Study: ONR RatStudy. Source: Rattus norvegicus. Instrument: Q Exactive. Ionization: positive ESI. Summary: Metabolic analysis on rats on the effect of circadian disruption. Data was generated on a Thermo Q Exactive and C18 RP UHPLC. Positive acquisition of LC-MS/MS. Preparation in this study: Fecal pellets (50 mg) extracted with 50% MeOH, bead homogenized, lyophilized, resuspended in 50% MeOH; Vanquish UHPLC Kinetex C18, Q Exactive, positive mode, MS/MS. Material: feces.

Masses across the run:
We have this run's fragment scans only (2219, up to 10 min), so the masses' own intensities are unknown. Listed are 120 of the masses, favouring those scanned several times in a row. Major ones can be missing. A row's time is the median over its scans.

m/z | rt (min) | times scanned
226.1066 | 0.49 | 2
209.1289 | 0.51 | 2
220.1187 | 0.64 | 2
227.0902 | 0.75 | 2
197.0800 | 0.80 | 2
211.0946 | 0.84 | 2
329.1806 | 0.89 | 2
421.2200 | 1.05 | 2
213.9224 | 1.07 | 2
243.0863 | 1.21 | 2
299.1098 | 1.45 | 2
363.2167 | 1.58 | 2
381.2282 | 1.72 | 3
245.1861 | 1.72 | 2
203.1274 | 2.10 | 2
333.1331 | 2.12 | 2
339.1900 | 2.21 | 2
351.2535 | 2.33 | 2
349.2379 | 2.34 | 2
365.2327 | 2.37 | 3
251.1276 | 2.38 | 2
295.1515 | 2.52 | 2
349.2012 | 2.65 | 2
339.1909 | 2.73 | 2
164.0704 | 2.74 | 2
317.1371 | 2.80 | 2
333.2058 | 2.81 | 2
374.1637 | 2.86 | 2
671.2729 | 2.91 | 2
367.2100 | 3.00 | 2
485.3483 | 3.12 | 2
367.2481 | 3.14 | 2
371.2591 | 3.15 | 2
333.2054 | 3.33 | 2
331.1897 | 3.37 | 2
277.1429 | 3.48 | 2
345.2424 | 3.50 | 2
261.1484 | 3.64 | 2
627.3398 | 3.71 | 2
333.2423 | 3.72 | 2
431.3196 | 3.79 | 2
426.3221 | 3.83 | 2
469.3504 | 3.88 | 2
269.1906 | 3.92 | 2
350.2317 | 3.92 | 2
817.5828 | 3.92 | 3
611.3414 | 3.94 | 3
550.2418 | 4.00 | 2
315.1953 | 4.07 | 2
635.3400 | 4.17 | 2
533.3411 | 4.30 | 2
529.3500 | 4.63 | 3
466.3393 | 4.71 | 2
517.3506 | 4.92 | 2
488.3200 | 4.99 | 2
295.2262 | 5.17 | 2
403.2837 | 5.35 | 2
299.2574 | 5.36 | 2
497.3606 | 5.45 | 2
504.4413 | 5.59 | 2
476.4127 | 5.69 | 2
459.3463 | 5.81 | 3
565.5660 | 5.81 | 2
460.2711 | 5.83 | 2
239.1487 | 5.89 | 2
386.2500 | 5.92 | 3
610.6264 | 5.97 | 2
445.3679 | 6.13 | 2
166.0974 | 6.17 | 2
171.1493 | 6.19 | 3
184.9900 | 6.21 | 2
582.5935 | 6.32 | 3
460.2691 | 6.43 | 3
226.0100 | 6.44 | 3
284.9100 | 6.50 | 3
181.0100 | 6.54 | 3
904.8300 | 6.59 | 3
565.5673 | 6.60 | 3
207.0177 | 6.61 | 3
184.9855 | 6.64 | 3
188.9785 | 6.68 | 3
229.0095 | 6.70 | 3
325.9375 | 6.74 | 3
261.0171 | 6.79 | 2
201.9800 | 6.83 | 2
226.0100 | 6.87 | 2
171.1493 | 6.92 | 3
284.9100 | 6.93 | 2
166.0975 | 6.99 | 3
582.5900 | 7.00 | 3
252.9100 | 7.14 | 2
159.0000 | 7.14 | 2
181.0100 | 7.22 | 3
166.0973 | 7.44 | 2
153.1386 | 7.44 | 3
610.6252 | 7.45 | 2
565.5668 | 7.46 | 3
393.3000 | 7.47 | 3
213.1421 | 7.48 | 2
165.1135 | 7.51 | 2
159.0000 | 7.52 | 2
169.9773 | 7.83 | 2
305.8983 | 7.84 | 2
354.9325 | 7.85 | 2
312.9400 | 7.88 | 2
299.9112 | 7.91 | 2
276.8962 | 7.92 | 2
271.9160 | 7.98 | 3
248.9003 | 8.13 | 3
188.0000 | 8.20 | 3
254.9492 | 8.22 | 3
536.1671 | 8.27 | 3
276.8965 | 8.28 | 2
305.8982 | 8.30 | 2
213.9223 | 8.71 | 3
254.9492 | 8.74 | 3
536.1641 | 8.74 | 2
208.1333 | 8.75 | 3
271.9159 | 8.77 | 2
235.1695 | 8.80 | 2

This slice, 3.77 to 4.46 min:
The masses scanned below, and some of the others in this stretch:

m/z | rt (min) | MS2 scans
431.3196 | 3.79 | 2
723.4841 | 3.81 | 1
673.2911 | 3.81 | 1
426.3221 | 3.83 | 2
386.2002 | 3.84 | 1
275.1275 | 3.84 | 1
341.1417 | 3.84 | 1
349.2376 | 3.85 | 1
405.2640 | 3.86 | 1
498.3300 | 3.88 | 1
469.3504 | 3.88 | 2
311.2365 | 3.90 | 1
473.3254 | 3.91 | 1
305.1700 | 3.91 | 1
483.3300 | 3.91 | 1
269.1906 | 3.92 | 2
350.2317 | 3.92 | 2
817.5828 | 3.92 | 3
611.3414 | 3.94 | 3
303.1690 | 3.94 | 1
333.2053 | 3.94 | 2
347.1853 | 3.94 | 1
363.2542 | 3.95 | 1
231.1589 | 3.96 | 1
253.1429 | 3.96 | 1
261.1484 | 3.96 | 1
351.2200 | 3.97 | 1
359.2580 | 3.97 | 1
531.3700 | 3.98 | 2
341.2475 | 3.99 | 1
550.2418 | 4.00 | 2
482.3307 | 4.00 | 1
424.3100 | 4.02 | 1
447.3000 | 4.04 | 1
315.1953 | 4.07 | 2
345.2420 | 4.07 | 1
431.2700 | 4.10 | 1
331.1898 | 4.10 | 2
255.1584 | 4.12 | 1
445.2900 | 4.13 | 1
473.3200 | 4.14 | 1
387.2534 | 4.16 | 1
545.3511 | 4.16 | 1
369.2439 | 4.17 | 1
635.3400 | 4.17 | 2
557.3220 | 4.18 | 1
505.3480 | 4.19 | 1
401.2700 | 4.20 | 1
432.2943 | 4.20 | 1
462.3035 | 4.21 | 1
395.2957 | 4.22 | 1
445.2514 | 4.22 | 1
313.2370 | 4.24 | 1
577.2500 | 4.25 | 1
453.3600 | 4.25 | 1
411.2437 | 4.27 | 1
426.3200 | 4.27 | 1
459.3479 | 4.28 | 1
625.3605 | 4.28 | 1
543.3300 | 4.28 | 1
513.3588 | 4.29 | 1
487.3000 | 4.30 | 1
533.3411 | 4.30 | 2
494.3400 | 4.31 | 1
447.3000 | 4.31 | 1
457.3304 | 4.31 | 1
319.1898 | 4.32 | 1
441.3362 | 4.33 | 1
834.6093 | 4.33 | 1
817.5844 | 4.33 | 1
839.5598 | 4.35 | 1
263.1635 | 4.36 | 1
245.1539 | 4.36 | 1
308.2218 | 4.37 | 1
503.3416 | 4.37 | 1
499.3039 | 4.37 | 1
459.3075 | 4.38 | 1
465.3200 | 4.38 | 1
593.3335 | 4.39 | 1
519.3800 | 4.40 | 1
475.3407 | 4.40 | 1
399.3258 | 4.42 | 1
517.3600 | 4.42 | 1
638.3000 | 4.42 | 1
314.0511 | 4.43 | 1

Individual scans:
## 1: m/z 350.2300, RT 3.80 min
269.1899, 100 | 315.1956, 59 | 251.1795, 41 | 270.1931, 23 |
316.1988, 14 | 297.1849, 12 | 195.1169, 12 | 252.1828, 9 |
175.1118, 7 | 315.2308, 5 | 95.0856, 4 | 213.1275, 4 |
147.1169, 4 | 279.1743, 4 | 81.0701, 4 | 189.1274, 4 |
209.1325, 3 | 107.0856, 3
Likely formula C20H28O4 ([M+NH4]+, ion C20H32NO4+).
Fragment ions:
  95.0856 C7H11+
  175.1118 C12H15O+
  251.1795 C19H23+
  269.1899 C19H25O+
  297.1849 C20H25O2+
  315.1956 C20H27O3+

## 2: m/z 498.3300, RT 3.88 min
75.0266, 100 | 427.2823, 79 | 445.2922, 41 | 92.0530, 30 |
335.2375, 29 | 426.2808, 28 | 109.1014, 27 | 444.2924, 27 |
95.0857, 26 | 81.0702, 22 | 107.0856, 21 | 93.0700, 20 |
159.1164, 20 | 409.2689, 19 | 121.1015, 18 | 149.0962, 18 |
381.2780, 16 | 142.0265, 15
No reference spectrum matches. No confident formula. Fragments with one fitting formula: 159.1164 C12H15+, 109.1014 C8H13+, 107.0856 C8H11+, 95.0857 C7H11+, 93.0700 C7H9+, 81.0702 C6H9+.

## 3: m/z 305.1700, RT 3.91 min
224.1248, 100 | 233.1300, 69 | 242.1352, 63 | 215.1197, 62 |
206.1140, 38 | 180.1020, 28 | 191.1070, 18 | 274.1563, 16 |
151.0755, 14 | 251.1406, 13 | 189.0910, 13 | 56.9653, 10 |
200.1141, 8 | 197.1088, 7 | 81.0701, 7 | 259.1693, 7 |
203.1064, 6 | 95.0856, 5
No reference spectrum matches. No confident formula. Fragments with one fitting formula: 95.0856 C7H11+, 81.0701 C6H9+.

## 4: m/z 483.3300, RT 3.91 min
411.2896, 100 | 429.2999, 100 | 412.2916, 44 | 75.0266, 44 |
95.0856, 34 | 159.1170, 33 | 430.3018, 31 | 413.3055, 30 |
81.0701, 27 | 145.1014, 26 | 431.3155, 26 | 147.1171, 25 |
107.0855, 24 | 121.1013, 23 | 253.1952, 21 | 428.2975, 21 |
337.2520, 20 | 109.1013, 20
Likely formula C27H46O7 ([M+H]+, ion C27H47O7+). Class: Steroids and steroid derivatives.
Fragment ions:
  81.0701 C6H9+
  95.0856 C7H11+
  107.0855 C8H11+
  109.1013 C8H13+
  145.1014 C11H13+
  147.1171 C11H15+
  159.1170 C12H15+
  253.1952 C19H25+
  337.2520 C24H33O+
  411.2896 C27H39O3+
  429.2999 C27H41O4+

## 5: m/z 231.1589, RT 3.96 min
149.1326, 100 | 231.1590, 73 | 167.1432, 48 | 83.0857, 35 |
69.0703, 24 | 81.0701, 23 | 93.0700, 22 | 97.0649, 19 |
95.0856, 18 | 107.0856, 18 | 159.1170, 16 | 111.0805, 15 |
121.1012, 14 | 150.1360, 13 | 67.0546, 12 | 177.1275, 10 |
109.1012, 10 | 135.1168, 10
Likely formula C12H22O4 ([M+H]+, ion C12H23O4+). Class: Fatty Acyls.
Fragment ions:
  67.0546 C5H7+
  69.0703 C5H9+
  81.0701 C6H9+
  83.0857 C6H11+
  93.0700 C7H9+
  95.0856 C7H11+
  97.0649 C6H9O+
  107.0856 C8H11+
  109.1012 C8H13+
  111.0805 C7H11O+
  135.1168 C10H15+
  149.1326 C11H17+
  159.1170 C12H15+
  167.1432 C11H19O+
  177.1275 C12H17O+
  231.1590 C12H23O4+ (precursor)
Ranked candidates for C12H22O4 [M+H]+:
  0.40 Dodecanedioic acid, O=C(O)CCCCCCCCCCC(=O)O
  0.60 other

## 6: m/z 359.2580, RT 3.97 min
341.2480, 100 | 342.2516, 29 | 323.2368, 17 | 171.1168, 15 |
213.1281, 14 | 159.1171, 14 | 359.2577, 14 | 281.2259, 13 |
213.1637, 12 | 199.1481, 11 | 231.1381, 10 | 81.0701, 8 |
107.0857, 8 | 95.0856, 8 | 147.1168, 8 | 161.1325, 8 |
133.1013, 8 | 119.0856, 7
The ion is C23H35O3+.
Fragment ions:
  81.0701 C6H9+
  95.0856 C7H11+
  107.0857 C8H11+
  119.0856 C9H11+
  133.1013 C10H13+
  147.1168 C11H15+
  159.1171 C12H15+
  161.1325 C12H17+
  171.1168 C13H15+
  199.1481 C15H19+
  213.1281 C15H17O+
  213.1637 C16H21+
  231.1381 C15H19O2+
  281.2259 C21H29+
  323.2368 C23H31O+
  341.2480 C23H33O2+
  359.2577 C23H35O3+ (precursor)

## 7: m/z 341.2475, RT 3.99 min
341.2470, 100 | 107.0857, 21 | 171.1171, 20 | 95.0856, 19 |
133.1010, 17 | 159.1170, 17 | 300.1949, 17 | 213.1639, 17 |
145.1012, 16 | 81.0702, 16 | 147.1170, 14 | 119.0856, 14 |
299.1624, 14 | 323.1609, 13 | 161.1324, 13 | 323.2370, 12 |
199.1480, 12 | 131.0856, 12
The ion is C23H33O2+.
Fragment ions:
  81.0702 C6H9+
  95.0856 C7H11+
  107.0857 C8H11+
  119.0856 C9H11+
  131.0856 C10H11+
  133.1010 C10H13+
  145.1012 C11H13+
  147.1170 C11H15+
  159.1170 C12H15+
  161.1324 C12H17+
  171.1171 C13H15+
  199.1480 C15H19+
  213.1639 C16H21+
  323.2370 C23H31O+
  341.2470 C23H33O2+ (precursor)

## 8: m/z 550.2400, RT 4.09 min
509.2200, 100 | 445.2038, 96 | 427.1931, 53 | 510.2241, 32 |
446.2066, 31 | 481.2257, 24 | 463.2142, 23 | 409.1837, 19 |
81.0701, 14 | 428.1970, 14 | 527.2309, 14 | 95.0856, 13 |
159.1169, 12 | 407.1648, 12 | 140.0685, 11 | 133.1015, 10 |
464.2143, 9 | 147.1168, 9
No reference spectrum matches. Candidate ion formulas, none certain: C29H37NNaO8+, score 0.09. Fragments with one fitting formula: 159.1169 C12H15+, 147.1168 C11H15+, 133.1015 C10H13+, 95.0856 C7H11+, 81.0701 C6H9+.

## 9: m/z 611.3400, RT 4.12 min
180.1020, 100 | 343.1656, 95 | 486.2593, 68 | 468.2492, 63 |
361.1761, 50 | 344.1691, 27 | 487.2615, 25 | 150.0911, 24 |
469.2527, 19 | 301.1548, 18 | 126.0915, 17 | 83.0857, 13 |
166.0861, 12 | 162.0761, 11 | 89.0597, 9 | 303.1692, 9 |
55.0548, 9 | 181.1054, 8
Likely formula C33H46N4O7 ([M+H]+, ion C33H47N4O7+). Class: Tetrapyrroles and derivatives.
Fragment ions:
  55.0548 C4H7+
  83.0857 C6H11+
  126.0915 C7H12NO+
  150.0911 C9H12NO+
  162.0761 C6H12NO4+
  166.0861 C9H12NO2+
  180.1020 C10H14NO2+
  301.1548 C17H21N2O3+
  303.1692 C17H23N2O3+
  343.1656 C19H23N2O4+
  361.1761 C19H25N2O5+
  468.2492 C26H34N3O5+
  486.2593 C26H36N3O6+

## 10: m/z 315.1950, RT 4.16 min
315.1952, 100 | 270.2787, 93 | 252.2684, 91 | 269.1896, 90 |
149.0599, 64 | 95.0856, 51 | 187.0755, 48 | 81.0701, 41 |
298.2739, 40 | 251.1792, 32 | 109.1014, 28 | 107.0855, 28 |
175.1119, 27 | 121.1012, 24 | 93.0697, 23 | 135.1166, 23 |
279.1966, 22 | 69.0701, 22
The ion is C20H27O3+.
Fragment ions:
  69.0701 C5H9+
  81.0701 C6H9+
  93.0697 C7H9+
  95.0856 C7H11+
  107.0855 C8H11+
  109.1014 C8H13+
  135.1166 C10H15+
  149.0599 C9H9O2+
  175.1119 C12H15O+
  187.0755 C12H11O2+
  251.1792 C19H23+
  269.1896 C19H25O+
  315.1952 C20H27O3+ (precursor)
Ranked candidates for C20H26O3 [M+H]+:
  0.09 CC(C)c1ccc2c(c1)C(=O)CC1C(C)(C(=O)O)CCCC21C
  0.09 12-Oxograndiflorenic acid, C=C1CC23CCC4C(C)(C(=O)O)CCCC4(C)C2=CC(=O)C1C3
  0.82 other

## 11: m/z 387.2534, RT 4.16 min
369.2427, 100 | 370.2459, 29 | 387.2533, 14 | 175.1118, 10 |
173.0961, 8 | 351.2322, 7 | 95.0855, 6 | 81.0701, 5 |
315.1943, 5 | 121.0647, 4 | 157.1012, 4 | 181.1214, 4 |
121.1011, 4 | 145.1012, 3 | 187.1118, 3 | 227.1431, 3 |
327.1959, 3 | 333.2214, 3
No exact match. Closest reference: Cygnocholic acid, CC(CCC(=O)O)C1CC(O)C2C3C(O)CC4CC(O)CCC4(C)C3CCC12C ([M+H-2H2O]+ 373.2737), shifted by +13.9793 (+O -H2). That gives C24H35O4+. The formula is firmer than the structure.
Fragment ions:
  95.0855 C7H11+
  121.0647 C8H9O+
  145.1012 C11H13+
  157.1012 C12H13+
  173.0961 C12H13O+
  175.1118 C12H15O+
  181.1214 C11H17O2+
  187.1118 C13H15O+
  227.1431 C16H19O+
  315.1943 C20H27O3+
  327.1959 C21H27O3+
  333.2214 C24H29O+
  351.2322 C24H31O2+
  369.2427 C24H33O3+
  387.2533 C24H35O4+ (precursor)

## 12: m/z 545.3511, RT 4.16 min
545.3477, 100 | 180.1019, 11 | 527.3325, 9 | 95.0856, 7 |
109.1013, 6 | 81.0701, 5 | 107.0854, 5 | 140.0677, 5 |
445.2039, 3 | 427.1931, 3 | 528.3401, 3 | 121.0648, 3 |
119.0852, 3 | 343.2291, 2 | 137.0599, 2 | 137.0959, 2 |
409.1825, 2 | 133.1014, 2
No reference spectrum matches. No confident formula. Fragments with one fitting formula: 133.1014 C10H13+, 119.0852 C9H11+, 109.1013 C8H13+, 107.0854 C8H11+, 95.0856 C7H11+, 81.0701 C6H9+.

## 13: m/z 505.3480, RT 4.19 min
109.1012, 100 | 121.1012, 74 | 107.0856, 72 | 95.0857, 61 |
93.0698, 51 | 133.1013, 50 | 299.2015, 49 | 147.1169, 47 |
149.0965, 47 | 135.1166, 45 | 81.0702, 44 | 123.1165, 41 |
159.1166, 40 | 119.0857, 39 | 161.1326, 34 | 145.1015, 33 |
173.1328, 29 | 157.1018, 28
Likely formula C30H48O6 ([M+H]+, ion C30H49O6+). A better scan would help confirm this.
Fragment ions:
  81.0702 C6H9+
  93.0698 C7H9+
  95.0857 C7H11+
  107.0856 C8H11+
  109.1012 C8H13+
  119.0857 C9H11+
  123.1165 C9H15+
  133.1013 C10H13+
  135.1166 C10H15+
  145.1015 C11H13+
  147.1169 C11H15+
  149.0965 C10H13O+
  157.1018 C12H13+
  159.1166 C12H15+
  161.1326 C12H17+
  173.1328 C13H17+
  299.2015 C20H27O2+

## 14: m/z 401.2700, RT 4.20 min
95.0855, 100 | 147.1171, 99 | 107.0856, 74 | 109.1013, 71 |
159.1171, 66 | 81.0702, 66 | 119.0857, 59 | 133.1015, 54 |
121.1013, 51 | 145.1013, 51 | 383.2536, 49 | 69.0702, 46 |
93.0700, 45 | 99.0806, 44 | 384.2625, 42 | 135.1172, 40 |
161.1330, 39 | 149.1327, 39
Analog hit: Bufalin | CC12CCC(O)CC1CCC1C2CCC2(C)C(c3ccc(=O)oc3)CCC12O | [M+H]+ | delta +14.0157 | +CH2. Formula C25H36O4, [M+H]+. The link is tentative.
Fragment ions:
  81.0702 C6H9+
  93.0700 C7H9+
  95.0855 C7H11+
  107.0856 C8H11+
  109.1013 C8H13+
  119.0857 C9H11+
  133.1015 C10H13+
  135.1172 C10H15+
  145.1013 C11H13+
  147.1171 C11H15+
  149.1327 C11H17+
  159.1171 C12H15+
  161.1330 C12H17+

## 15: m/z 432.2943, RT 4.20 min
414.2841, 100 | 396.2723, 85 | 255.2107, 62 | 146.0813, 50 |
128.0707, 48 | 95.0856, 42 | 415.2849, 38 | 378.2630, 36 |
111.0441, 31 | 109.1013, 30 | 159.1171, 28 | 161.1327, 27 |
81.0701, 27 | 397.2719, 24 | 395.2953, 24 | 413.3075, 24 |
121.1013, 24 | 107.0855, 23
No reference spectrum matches. Candidate ion formulas, none certain: C22H42NO7+, score 0.90. Top candidate: [M+H]+ of C22H41NO7. If C22H42NO7+: peaks explained: 414.2841 C22H40NO6+, 396.2723 C22H38NO5+, 378.2630 C22H36NO4+, 255.2107 C19H27+, 161.1327 C12H17+, 159.1171 C12H15+, 146.0813 C6H12NO3+, 128.0707 C6H10NO2+, 111.0441 C6H7O2+, 109.1013 C8H13+, 107.0855 C8H11+, 95.0856 C7H11+, 81.0701 C6H9+. Mass differences fit H2O to 414.2841, 2 H2O to 396.2723, 3 H2O to 378.2630.

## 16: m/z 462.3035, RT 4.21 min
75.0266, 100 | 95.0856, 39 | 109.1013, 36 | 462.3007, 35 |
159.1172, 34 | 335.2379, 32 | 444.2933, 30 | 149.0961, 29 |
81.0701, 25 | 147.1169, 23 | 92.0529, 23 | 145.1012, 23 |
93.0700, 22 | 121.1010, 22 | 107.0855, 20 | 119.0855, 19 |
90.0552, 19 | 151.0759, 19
The ion is C27H44NO3S+. Another ion of the same compound would help confirm this.
Fragment ions:
  75.0266 C3H7S+
  81.0701 C6H9+
  90.0552 C3H8NO2+
  92.0529 C3H10NS+
  93.0700 C7H9+
  95.0856 C7H11+
  107.0855 C8H11+
  109.1013 C8H13+
  119.0855 C9H11+
  145.1012 C11H13+
  147.1169 C11H15+
  149.0961 C10H13O+
  151.0759 C9H11O2+
  159.1172 C12H15+
  335.2379 C24H31O+
  444.2933 C27H42NO2S+
  462.3007 C27H44NO3S+ (precursor)

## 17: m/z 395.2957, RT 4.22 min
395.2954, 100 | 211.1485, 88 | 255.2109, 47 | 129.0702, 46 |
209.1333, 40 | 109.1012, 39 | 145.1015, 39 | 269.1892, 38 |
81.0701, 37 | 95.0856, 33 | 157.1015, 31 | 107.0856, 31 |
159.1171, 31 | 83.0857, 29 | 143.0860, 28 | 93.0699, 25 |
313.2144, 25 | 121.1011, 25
The ion is C27H39O2+. Class: Steroids and steroid derivatives.
Fragment ions:
  81.0701 C6H9+
  83.0857 C6H11+
  93.0699 C7H9+
  95.0856 C7H11+
  107.0856 C8H11+
  109.1012 C8H13+
  129.0702 C10H9+
  143.0860 C11H11+
  145.1015 C11H13+
  157.1015 C12H13+
  159.1171 C12H15+
  209.1333 C16H17+
  211.1485 C16H19+
  255.2109 C19H27+
  269.1892 C19H25O+
  313.2144 C21H29O2+
  395.2954 C27H39O2+ (precursor)

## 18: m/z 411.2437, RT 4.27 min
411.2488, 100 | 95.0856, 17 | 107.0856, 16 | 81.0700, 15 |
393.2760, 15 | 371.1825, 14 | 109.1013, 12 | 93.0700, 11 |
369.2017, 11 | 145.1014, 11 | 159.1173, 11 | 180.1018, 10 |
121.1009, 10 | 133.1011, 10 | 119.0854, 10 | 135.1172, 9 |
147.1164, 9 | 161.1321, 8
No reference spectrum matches. Candidate ion formulas, none certain: C28H31N2O+, score 0.13. Fragments with one fitting formula: 161.1321 C12H17+, 159.1173 C12H15+, 147.1164 C11H15+, 145.1014 C11H13+, 135.1172 C10H15+, 133.1011 C10H13+, 119.0854 C9H11+, 109.1013 C8H13+, 107.0856 C8H11+, 95.0856 C7H11+, 93.0700 C7H9+, 81.0700 C6H9+.

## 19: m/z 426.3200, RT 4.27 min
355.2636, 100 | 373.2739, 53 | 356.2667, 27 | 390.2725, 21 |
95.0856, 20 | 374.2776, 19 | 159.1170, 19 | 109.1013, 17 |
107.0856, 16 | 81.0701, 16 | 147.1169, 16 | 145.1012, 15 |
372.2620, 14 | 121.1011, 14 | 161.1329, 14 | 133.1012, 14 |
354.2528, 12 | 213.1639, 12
Level 3: C24H40O5 | [M+NH4]+ | cholic acid or isomer | CC(CCC(=O)O)C1CCC2C3C(O)CC4CC(O)CCC4(C)C3CC(O)C12C.
Fragment ions:
  81.0701 C6H9+
  95.0856 C7H11+
  107.0856 C8H11+
  109.1013 C8H13+
  133.1012 C10H13+
  145.1012 C11H13+
  147.1169 C11H15+
  159.1170 C12H15+
  161.1329 C12H17+
  213.1639 C16H21+
  355.2636 C24H35O2+
  373.2739 C24H37O3+

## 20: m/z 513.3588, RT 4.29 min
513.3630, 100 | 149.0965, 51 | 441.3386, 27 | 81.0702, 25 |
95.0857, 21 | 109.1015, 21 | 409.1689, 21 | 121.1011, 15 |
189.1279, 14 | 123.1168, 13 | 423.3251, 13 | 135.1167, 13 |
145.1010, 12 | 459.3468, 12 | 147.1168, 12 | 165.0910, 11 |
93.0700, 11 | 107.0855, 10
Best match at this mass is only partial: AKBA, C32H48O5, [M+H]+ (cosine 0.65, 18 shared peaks). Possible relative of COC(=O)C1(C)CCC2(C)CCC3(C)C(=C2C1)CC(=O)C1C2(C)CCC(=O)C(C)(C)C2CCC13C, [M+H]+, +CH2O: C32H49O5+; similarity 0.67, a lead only. Candidate ion formulas, none certain: C32H49O5+, score 0.40. Fragments with one fitting formula: 147.1168 C11H15+, 145.1010 C11H13+, 135.1167 C10H15+, 123.1168 C9H15+, 109.1015 C8H13+, 107.0855 C8H11+, 95.0857 C7H11+, 93.0700 C7H9+, 81.0702 C6H9+.

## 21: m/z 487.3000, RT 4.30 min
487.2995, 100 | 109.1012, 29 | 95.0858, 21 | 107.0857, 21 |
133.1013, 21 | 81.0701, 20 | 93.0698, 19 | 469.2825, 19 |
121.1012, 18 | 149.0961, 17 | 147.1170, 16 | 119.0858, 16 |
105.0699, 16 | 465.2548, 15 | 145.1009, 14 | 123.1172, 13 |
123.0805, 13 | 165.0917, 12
Likely formula C27H44O6 ([M+Na]+, ion C27H44NaO6+).
Fragment ions:
  81.0701 C6H9+
  93.0698 C7H9+
  95.0858 C7H11+
  105.0699 C8H9+
  107.0857 C8H11+
  109.1012 C8H13+
  119.0858 C9H11+
  123.0805 C8H11O+
  123.1172 C9H15+
  133.1013 C10H13+
  145.1009 C11H13+
  147.1170 C11H15+
  149.0961 C10H13O+
  165.0917 C10H13O2+
  487.2995 C27H44NaO6+ (precursor)
Ranked candidates for C27H44O6 [M+Na]+:
  0.05 CC(C)(O)CCC(O)C(C)(O)C1CCC2C3=CC(=O)C4CC(O)C(O)CC4(C)C3CCC21C
  0.04 Ecdysone, CC(C(O)CCC(C)(C)O)C1CCC2(O)C3=CC(=O)C4CC(O)C(O)CC4(C)C3CCC12C
  0.03 Ponasterone A, CC(C)CCC(O)C(C)(O)C1CCC2(O)C3=CC(=O)C4CC(O)C(O)CC4(C)C3CCC12C
  0.03 2-Deoxy-20-hydroxyecdysone, CC(C)(O)CCC(O)C(C)(O)C1CCC2(O)C3=CC(=O)C4CC(O)CCC4(C)C3CCC12C
  0.85 other

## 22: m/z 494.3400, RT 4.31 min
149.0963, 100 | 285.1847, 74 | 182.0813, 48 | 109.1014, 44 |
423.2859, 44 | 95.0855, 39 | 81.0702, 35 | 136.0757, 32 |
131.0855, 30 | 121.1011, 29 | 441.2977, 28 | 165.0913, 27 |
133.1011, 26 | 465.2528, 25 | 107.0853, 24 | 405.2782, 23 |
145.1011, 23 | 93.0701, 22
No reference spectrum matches. Candidate ion formulas, none certain: C28H49NO4P+, score 0.40. Fragments with one fitting formula: 145.1011 C11H13+, 133.1011 C10H13+, 131.0855 C10H11+, 109.1014 C8H13+, 107.0853 C8H11+, 95.0855 C7H11+, 93.0701 C7H9+, 81.0702 C6H9+.

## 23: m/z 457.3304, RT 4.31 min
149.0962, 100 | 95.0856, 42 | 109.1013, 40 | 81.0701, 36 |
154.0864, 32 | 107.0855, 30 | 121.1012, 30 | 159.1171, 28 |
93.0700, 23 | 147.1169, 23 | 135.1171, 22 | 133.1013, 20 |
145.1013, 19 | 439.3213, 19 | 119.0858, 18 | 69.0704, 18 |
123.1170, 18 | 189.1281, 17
The ion is C29H45O4+. Another ion of the same compound would help confirm this.
Fragment ions:
  69.0704 C5H9+
  81.0701 C6H9+
  93.0700 C7H9+
  95.0856 C7H11+
  107.0855 C8H11+
  109.1013 C8H13+
  119.0858 C9H11+
  123.1170 C9H15+
  133.1013 C10H13+
  135.1171 C10H15+
  145.1013 C11H13+
  147.1169 C11H15+
  149.0962 C10H13O+
  159.1171 C12H15+
  189.1281 C13H17O+
  439.3213 C29H43O3+

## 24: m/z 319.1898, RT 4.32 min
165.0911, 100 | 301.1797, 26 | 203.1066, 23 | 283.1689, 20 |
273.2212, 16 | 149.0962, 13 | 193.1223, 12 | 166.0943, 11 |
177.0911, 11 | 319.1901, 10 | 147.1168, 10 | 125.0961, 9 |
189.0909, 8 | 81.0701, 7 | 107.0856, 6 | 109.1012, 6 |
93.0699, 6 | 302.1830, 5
The ion is C19H27O4+.
Fragment ions:
  81.0701 C6H9+
  93.0699 C7H9+
  107.0856 C8H11+
  109.1012 C8H13+
  125.0961 C8H13O+
  147.1168 C11H15+
  149.0962 C10H13O+
  165.0911 C10H13O2+
  177.0911 C11H13O2+
  189.0909 C12H13O2+
  193.1223 C12H17O2+
  203.1066 C13H15O2+
  283.1689 C19H23O2+
  301.1797 C19H25O3+
  319.1901 C19H27O4+ (precursor)

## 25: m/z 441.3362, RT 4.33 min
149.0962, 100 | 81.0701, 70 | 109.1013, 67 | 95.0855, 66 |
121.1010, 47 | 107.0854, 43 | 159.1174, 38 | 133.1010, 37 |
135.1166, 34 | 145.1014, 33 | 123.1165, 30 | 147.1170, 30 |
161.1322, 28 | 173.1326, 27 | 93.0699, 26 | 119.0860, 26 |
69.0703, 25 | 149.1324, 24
The ion is C29H45O3+.
Fragment ions:
  69.0703 C5H9+
  81.0701 C6H9+
  93.0699 C7H9+
  95.0855 C7H11+
  107.0854 C8H11+
  109.1013 C8H13+
  119.0860 C9H11+
  123.1165 C9H15+
  133.1010 C10H13+
  135.1166 C10H15+
  145.1014 C11H13+
  147.1170 C11H15+
  149.0962 C10H13O+
  149.1324 C11H17+
  159.1174 C12H15+
  161.1322 C12H17+
  173.1326 C13H17+

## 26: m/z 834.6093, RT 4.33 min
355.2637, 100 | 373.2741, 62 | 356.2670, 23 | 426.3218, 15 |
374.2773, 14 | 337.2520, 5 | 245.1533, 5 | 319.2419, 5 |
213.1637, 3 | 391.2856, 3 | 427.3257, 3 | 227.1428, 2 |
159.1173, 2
Elutes with scan 19, and together they fit one molecule, C24H40O5, as [M+NH4]+ there and [2M+NH4]+ here. The ion is then C48H84NO10+.
Fragment ions:
  245.1533 C16H21O2+
  319.2419 C24H31+
  337.2520 C24H33O+
  355.2637 C24H35O2+
  373.2741 C24H37O3+
  426.3218 C24H44NO5+

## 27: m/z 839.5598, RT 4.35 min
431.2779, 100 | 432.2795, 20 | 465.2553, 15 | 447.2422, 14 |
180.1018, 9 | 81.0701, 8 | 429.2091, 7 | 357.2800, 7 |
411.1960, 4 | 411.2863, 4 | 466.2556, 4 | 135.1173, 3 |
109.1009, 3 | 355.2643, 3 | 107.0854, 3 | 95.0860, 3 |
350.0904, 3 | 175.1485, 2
Comes out with scan 19, and together they fit one molecule, C24H40O5, as [M+NH4]+ there and [2M+Na]+ here. The ion is then C48H80NaO10+.
Fragment ions:
  81.0701 C6H9+
  357.2800 C24H37O2+

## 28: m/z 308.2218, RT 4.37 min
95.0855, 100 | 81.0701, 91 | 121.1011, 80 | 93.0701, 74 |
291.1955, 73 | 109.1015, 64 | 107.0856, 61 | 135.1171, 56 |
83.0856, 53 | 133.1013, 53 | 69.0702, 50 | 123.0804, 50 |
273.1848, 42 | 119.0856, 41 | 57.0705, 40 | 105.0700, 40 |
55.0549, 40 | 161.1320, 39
Ion formula probably C18H30NO3+. A better scan would help confirm this.
Fragment ions:
  55.0549 C4H7+
  57.0705 C4H9+
  69.0702 C5H9+
  81.0701 C6H9+
  83.0856 C6H11+
  93.0701 C7H9+
  95.0855 C7H11+
  105.0700 C8H9+
  107.0856 C8H11+
  109.1015 C8H13+
  119.0856 C9H11+
  123.0804 C8H11O+
  133.1013 C10H13+
  135.1171 C10H15+
  161.1320 C12H17+
  273.1848 C18H25O2+
  291.1955 C18H27O3+

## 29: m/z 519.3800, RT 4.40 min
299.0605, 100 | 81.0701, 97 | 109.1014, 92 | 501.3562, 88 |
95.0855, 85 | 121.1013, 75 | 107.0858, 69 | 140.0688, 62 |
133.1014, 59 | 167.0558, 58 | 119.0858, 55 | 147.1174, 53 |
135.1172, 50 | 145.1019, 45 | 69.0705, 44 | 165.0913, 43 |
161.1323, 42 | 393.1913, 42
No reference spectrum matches. No confident formula. Fragments with one fitting formula: 161.1323 C12H17+, 147.1174 C11H15+, 145.1019 C11H13+, 135.1172 C10H15+, 133.1014 C10H13+, 119.0858 C9H11+, 109.1014 C8H13+, 107.0858 C8H11+, 95.0855 C7H11+, 81.0701 C6H9+, 69.0705 C5H9+.

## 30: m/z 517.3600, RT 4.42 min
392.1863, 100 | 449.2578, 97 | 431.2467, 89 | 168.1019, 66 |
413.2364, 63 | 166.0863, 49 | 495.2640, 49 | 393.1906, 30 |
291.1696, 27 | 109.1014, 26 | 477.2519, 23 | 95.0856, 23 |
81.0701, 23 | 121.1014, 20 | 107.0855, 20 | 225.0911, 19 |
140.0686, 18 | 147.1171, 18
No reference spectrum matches. No confident formula. Fragments with one fitting formula: 147.1171 C11H15+, 109.1014 C8H13+, 107.0855 C8H11+, 95.0856 C7H11+, 81.0701 C6H9+.

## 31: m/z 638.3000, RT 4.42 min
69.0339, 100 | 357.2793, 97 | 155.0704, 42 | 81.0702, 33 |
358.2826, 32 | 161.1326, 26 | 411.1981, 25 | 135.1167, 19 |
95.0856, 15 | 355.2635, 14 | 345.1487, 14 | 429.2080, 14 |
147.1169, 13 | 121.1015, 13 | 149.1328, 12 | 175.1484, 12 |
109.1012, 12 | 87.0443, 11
Tentatively CC(O)CC(=O)OC(C)CC(=O)OC(C)CC(=O)OC(C)CC(=O)OC(C)CC(=O)OC(C)CC(=O)OC(C)CC(=O)O (C28H44O15, [M+NH4]+). A better scan would help confirm this.
Fragment ions:
  69.0339 C4H5O+
  81.0702 C6H9+
  87.0443 C4H7O2+
  95.0856 C7H11+
  109.1012 C8H13+
  135.1167 C10H15+
  147.1169 C11H15+
  149.1328 C11H17+
  155.0704 C8H11O3+
  161.1326 C12H17+
  175.1484 C13H19+
  345.1487 C23H21O3+
  357.2793 C24H37O2+
Ranked candidates for C28H44O15 [M+NH4]+:
  0.62 CC(O)CC(=O)OC(C)CC(=O)OC(C)CC(=O)OC(C)CC(=O)OC(C)CC(=O)OC(C)CC(=O)OC(C)CC(=O)O
  0.38 other

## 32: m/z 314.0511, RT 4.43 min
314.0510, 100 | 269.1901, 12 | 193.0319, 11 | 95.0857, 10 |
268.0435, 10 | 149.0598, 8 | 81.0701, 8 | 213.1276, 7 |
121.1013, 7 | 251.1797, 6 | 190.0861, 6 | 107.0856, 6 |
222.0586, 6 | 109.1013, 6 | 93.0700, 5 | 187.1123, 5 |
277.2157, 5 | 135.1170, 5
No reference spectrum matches. No confident formula. Fragments with one fitting formula: 109.1013 C8H13+, 107.0856 C8H11+, 95.0857 C7H11+, 93.0700 C7H9+, 81.0701 C6H9+.

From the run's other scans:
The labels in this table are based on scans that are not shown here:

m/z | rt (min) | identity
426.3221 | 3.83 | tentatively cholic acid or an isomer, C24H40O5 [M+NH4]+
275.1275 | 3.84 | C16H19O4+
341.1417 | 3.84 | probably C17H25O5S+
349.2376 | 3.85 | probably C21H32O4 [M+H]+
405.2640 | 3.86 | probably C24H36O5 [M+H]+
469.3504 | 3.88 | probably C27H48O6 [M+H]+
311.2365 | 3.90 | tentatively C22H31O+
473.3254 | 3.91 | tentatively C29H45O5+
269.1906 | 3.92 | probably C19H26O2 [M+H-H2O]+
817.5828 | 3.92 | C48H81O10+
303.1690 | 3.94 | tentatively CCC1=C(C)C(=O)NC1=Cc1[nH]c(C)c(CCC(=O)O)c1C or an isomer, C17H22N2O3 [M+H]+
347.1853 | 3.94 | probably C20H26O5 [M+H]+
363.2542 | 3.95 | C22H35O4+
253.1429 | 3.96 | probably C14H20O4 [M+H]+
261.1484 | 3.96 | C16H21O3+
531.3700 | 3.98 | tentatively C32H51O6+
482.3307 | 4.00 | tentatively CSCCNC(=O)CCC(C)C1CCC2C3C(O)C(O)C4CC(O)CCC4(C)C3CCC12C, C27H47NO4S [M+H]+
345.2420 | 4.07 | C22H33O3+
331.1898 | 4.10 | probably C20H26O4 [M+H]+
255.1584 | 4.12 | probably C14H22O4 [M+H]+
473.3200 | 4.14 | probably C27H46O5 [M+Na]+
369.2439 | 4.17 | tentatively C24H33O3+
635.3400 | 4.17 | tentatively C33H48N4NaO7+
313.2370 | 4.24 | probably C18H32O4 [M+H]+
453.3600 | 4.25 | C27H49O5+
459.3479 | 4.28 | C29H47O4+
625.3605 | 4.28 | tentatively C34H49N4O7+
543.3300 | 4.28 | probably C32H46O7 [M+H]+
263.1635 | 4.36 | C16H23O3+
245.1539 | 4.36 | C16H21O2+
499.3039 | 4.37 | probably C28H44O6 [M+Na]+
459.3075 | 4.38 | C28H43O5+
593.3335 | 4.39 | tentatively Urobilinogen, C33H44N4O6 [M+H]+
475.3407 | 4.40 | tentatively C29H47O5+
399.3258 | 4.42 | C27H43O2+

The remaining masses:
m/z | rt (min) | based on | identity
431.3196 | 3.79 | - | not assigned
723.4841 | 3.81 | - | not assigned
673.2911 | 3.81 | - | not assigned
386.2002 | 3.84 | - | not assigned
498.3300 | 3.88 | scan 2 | not assigned
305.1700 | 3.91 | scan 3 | not assigned
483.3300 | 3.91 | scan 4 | probably C27H46O7 [M+H]+
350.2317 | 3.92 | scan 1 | probably C20H28O4 [M+NH4]+
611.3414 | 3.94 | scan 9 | probably C33H46N4O7 [M+H]+
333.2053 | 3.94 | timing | probably [M+H]+ of the molecule that gives 350.2317 (C20H28O4)
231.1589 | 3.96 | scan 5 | probably C12H22O4 [M+H]+
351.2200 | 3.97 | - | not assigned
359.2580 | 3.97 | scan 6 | C23H35O3+
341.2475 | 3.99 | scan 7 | C23H33O2+
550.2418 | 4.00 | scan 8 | not assigned
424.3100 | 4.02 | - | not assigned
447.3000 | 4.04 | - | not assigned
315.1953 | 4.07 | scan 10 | C20H27O3+
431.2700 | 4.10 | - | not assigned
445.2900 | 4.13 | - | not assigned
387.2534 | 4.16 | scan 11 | C24H35O4+
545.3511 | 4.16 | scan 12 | not assigned
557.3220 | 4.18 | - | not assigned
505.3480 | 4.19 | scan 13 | probably C30H48O6 [M+H]+
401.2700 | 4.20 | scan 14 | probably C25H36O4 [M+H]+
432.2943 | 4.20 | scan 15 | not assigned
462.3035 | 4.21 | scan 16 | probably C27H44NO3S+
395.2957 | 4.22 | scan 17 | C27H39O2+
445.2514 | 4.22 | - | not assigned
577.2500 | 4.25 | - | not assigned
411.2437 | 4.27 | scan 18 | not assigned
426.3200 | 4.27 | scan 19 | tentatively cholic acid or an isomer, C24H40O5 [M+NH4]+
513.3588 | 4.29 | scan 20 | not assigned
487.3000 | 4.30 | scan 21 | probably C27H44O6 [M+Na]+
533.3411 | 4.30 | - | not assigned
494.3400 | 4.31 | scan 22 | not assigned
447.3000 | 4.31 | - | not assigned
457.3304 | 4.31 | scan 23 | probably C29H45O4+
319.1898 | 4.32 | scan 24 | C19H27O4+
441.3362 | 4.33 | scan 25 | C29H45O3+
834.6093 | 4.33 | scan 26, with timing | probably [2M+NH4]+ of the molecule that gives 426.3200 (tentatively cholic acid or an isomer)
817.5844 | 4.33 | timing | probably [2M+H]+ of the molecule that gives 426.3200 (tentatively cholic acid or an isomer)
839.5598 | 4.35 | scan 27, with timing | probably [2M+Na]+ of the molecule that gives 426.3200 (tentatively cholic acid or an isomer)
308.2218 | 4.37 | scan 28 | tentatively C18H30NO3+
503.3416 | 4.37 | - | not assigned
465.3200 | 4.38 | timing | probably [M+H]+ of the molecule that gives 487.3000 (C27H44O6)
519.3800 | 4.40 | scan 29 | not assigned
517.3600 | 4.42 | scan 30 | not assigned
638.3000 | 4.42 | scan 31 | tentatively CC(O)CC(=O)OC(C)CC(=O)OC(C)CC(=O)OC(C)CC(=O)OC(C)CC(=O)OC(C)CC(=O)OC(C)CC(=O)O, C28H44O15 [M+NH4]+, usually a lab contaminant
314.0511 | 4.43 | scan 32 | not assigned

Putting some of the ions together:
- At 3.92 min, 2 masses probably come from one molecule, C20H28O4: 350.2317 [M+NH4]+ and 333.2053 [M+H]+.
- At 4.27 min, 4 masses probably come from one molecule, tentatively cholic acid or an isomer (C24H40O5): 426.3200 [M+NH4]+, 817.5844 [2M+H]+, 839.5598 [2M+Na]+ and 834.6093 [2M+NH4]+.
- At 4.30 min, 2 masses probably come from one molecule, C27H44O6: 487.3000 [M+Na]+ and 465.3200 [M+H]+.